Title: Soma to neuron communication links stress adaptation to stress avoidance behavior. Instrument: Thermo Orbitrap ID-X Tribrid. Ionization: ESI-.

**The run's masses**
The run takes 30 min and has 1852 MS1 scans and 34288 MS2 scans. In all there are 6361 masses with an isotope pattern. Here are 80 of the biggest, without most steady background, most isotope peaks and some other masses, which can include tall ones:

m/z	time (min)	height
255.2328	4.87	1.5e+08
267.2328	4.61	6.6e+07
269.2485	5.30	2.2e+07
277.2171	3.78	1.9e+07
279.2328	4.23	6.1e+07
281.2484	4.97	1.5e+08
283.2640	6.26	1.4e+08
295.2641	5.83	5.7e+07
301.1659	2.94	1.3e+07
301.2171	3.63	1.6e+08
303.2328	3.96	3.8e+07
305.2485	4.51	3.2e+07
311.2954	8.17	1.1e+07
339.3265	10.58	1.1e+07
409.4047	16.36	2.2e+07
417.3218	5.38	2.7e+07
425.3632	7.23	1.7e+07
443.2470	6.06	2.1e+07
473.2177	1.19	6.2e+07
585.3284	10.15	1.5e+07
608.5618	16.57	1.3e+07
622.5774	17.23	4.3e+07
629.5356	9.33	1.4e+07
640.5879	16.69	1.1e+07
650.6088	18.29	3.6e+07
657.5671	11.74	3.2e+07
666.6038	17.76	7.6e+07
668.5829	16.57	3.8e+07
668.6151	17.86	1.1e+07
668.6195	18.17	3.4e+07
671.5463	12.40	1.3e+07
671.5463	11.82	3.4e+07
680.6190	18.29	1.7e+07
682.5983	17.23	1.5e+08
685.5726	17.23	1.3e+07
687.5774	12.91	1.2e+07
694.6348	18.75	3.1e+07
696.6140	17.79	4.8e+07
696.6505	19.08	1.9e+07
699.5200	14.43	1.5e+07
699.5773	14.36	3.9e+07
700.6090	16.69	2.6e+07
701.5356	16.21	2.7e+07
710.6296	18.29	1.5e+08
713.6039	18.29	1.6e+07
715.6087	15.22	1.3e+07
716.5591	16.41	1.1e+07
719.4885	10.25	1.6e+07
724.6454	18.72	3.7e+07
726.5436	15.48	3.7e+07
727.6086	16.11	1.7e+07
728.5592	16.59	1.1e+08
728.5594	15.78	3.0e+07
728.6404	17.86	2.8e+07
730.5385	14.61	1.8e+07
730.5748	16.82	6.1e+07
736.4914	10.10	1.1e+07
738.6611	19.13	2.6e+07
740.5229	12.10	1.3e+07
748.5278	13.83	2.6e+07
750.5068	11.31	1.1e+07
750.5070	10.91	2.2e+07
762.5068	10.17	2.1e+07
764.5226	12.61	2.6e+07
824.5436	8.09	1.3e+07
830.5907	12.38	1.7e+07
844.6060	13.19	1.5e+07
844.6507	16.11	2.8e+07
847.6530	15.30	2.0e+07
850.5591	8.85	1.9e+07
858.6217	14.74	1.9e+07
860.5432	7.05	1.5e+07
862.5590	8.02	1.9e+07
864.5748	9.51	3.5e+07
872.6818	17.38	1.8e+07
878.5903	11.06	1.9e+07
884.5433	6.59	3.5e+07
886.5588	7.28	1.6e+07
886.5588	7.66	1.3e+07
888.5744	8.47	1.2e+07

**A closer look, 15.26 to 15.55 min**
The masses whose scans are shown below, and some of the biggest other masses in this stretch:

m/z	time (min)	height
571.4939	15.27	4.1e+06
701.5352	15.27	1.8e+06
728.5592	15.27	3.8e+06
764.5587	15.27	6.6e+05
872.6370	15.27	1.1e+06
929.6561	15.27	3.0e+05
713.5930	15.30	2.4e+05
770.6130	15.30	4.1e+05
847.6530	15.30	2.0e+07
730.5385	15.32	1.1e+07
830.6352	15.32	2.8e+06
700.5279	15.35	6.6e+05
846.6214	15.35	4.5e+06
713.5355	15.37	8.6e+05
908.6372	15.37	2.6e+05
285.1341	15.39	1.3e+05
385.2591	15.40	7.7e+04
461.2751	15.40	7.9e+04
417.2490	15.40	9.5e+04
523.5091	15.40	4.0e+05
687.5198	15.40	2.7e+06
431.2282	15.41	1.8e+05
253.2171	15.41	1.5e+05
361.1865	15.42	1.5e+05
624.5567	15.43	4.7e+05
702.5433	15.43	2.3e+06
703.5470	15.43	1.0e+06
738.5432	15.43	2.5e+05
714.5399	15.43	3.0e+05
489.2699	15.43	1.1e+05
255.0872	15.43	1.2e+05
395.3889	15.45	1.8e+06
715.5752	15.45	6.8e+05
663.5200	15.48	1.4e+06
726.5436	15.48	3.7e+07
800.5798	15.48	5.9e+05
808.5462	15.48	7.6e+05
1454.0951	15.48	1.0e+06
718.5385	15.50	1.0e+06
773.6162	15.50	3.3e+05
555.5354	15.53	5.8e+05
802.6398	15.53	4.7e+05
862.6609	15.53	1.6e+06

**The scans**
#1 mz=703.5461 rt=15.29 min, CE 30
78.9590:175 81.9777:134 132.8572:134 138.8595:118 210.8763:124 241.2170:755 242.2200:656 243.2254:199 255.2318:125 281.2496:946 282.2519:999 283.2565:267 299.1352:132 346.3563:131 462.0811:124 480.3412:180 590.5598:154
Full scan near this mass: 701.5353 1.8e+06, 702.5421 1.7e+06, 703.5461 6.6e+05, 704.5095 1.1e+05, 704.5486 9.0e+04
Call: Best ion formula, uncertain: C39H77NO7P-. The selected precursor is its M+1 isotope peak.

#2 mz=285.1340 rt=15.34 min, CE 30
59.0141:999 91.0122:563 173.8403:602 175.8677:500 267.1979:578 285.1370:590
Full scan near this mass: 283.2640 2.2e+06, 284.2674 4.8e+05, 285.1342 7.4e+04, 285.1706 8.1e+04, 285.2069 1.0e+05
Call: Best ion formula, uncertain: C14H21O6-. The spectrum may be mixed.

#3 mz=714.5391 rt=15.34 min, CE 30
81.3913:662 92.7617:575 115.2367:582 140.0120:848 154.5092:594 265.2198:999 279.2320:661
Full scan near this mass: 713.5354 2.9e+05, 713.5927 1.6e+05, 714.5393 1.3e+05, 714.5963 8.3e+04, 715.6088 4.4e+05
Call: Best ion formula, uncertain: C44H73O7-. The selected precursor is its M+1 isotope peak.

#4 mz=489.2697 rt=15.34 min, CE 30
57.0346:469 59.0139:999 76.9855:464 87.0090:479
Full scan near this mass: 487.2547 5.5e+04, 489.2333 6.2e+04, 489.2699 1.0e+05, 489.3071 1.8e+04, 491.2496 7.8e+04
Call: Best ion formula, uncertain: C24H41O10-. A better scan would help confirm this. Confidence 0.89.
Annotated peaks: m/z 87.0090 C3H3O3-; m/z 59.0139 C2H3O2-; m/z 57.0346 C3H5O-

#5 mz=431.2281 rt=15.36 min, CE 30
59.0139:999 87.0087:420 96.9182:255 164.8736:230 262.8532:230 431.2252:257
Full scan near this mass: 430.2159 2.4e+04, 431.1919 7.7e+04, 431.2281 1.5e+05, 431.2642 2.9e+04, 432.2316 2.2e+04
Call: Ion formula C21H35O9-; adduct and structure open. A better scan would help confirm this. Confidence 0.93.
Annotated peaks: m/z 431.2252 C21H35O9- (precursor); m/z 87.0087 C3H3O3-; m/z 59.0139 C2H3O2-

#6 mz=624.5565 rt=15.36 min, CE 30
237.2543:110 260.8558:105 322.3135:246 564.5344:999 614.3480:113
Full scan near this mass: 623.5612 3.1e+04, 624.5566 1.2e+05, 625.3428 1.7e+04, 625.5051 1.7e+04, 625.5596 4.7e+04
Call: Likely the lipid Cer 37:1;O2 (C37H73NO3, [M+HCOO]-). Confidence 0.72.
Annotated peaks: m/z 564.5344 C36H70NO3-

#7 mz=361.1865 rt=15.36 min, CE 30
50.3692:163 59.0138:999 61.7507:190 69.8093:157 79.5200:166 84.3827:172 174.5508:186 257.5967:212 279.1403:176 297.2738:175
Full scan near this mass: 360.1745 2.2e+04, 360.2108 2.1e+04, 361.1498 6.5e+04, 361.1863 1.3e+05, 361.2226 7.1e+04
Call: Best ion formula, uncertain: C17H29O8-. Much of the strong signal is not assigned to this ion. The spectrum may be mixed.

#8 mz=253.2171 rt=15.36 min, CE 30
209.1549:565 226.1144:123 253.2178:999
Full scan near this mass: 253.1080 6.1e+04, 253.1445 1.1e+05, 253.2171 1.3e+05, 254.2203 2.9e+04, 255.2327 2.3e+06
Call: Ion formula C16H29O2-; adduct and structure open. A better scan would help confirm this. Confidence 0.98. The spectrum may be mixed.
Annotated peaks: m/z 253.2178 C16H29O2- (precursor); m/z 209.1549 C13H21O2-

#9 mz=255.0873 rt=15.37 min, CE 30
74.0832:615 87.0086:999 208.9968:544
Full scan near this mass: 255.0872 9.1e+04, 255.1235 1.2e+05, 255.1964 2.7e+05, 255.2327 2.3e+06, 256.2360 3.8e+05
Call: Best ion formula, uncertain: C12H15O6-. The spectrum may be mixed.

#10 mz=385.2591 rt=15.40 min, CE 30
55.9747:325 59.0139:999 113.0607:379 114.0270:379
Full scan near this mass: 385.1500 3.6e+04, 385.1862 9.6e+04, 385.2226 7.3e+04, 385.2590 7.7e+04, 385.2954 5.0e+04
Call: Ion formula C21H37O6-; adduct and structure open. Confidence 0.92.
Annotated peaks: m/z 113.0607 C6H9O2-; m/z 59.0139 C2H3O2-

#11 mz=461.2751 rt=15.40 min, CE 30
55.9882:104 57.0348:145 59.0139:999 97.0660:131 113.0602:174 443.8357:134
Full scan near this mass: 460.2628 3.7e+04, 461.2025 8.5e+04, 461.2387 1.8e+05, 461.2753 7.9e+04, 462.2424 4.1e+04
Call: Ranked ion formulas (unconfirmed): C23H41O9-, score 0.79. Under C23H41O9-: assigned ions: 113.0602 C6H9O2-, 97.0660 C6H9O-, 59.0139 C2H3O2-, 57.0348 C3H5O-. The spectrum may be mixed.

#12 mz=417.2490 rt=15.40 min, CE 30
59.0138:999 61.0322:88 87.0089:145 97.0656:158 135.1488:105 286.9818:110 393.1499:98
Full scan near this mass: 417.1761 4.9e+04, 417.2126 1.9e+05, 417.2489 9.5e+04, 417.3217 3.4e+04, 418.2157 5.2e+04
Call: Best ion formula, uncertain: C21H37O8-. Confidence 0.82. The spectrum may be mixed.
Annotated peaks: m/z 97.0656 C6H9O-; m/z 87.0089 C3H3O3-; m/z 59.0138 C2H3O2-

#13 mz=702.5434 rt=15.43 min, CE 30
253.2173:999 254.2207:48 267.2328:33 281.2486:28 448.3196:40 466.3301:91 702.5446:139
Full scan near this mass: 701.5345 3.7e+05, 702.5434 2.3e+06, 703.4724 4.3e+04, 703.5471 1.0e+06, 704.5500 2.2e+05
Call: Ion formula C39H77NO7P-; adduct and structure open. Confidence 1.00. Class: Glycerophospholipids.
Annotated peaks: m/z 702.5446 C39H77NO7P- (precursor); m/z 466.3301 C23H49NO6P-; m/z 448.3196 C23H47NO5P-; m/z 253.2173 C16H29O2-

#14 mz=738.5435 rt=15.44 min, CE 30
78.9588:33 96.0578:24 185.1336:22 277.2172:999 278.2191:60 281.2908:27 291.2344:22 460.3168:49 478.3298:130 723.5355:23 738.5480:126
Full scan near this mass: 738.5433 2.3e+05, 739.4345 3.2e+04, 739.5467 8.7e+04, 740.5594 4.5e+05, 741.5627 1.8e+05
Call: Best ion formula, uncertain: C42H77NO7P-.
Annotated peaks: m/z 738.5480 C42H77NO7P- (precursor); m/z 478.3298 C24H49NO6P-; m/z 277.2172 C18H29O2-

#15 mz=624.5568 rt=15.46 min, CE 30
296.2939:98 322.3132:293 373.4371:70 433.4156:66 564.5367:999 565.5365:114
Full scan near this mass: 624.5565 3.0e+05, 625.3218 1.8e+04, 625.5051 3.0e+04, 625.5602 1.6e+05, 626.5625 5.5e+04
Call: Tentatively the lipid Cer 37:1;O2 (C37H73NO3, [M+HCOO]-). A better scan would help confirm this. Confidence 0.67.
Annotated peaks: m/z 564.5367 C36H70NO3-

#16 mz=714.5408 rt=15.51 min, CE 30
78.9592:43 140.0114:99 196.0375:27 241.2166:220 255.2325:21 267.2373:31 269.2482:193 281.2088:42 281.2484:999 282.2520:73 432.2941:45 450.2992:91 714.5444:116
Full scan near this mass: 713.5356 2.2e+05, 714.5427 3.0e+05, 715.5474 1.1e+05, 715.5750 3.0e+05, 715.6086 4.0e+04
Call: Ion C40H77NO7P-, likely [M-H]- of C40H78NO7P; structure open. Confidence 0.96. Class: Glycerophospholipids.
Annotated peaks: m/z 714.5444 C40H77NO7P- (precursor); m/z 450.2992 C22H45NO6P-; m/z 281.2484 C18H33O2-; m/z 269.2482 C17H33O2-; m/z 241.2166 C15H29O2-; m/z 140.0114 C2H7NO4P-; m/z 78.9592 O3P-

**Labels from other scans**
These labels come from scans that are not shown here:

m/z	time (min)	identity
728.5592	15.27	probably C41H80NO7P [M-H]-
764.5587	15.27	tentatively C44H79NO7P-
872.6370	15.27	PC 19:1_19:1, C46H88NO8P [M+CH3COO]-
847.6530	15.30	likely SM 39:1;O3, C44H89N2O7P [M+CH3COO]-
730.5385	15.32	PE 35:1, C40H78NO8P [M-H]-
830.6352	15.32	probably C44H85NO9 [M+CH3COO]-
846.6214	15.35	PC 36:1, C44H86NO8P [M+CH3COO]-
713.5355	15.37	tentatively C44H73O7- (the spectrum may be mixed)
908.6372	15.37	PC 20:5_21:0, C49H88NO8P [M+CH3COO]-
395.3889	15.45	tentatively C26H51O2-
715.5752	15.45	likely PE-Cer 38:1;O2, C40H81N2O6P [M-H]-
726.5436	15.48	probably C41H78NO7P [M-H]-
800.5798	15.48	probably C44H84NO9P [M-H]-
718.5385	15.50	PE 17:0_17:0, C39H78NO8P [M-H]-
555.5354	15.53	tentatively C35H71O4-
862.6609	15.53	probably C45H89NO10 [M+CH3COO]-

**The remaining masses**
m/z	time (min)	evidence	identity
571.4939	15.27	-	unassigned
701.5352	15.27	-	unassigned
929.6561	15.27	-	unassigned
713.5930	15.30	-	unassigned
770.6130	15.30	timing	probably [M-H]- of the molecule that gives 830.6352 (C44H85NO9)
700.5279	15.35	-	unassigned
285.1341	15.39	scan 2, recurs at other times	tentatively C14H21O6- (the spectrum may be mixed) (perhaps background, or a peak's tail)
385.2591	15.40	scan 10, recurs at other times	C21H37O6- (perhaps background, or a peak's tail)
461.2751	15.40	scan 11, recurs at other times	unassigned (perhaps background, or a peak's tail)
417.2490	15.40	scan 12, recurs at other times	tentatively C21H37O8- (the spectrum may be mixed) (perhaps background, or a peak's tail)
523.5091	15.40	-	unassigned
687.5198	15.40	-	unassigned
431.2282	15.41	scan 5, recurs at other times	probably C21H35O9- (perhaps background, or a peak's tail)
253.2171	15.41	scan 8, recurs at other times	probably C16H29O2- (the spectrum may be mixed) (perhaps background, or a peak's tail)
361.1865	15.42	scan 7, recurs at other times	tentatively C17H29O8- (the spectrum may be mixed) (perhaps background, or a peak's tail)
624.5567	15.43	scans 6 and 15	likely Cer 37:1;O2, C37H73NO3 [M+HCOO]-
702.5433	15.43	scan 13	C39H77NO7P-
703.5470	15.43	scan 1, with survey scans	probably an isotope peak of 702.5433
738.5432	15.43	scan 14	tentatively C42H77NO7P-
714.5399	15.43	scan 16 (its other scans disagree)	probably C40H78NO7P [M-H]-
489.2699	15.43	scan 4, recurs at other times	tentatively C24H41O10- (perhaps background, or a peak's tail)
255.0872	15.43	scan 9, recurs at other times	tentatively C12H15O6- (the spectrum may be mixed) (perhaps background, or a peak's tail)
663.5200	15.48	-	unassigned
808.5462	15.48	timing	probably [M-H+CH3COONa]- of the molecule that gives 726.5436 (C41H78NO7P)
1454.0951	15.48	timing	probably [2M-H]- of the molecule that gives 726.5436 (C41H78NO7P)
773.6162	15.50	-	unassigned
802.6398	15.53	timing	probably [M-H]- of the molecule that gives 862.6609 (C45H89NO10)

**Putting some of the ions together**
- At 15.32 min, 2 masses probably come from one molecule, C44H85NO9: 830.6352 [M+CH3COO]- and 770.6130 [M-H]-.
- At 15.48 min, 3 masses probably come from one molecule, C41H78NO7P: 726.5436 [M-H]-, 808.5462 [M-H+CH3COONa]- and 1454.0951 [2M-H]-.
- At 15.53 min, 2 masses probably come from one molecule, C45H89NO10: 862.6609 [M+CH3COO]- and 802.6398 [M-H]-.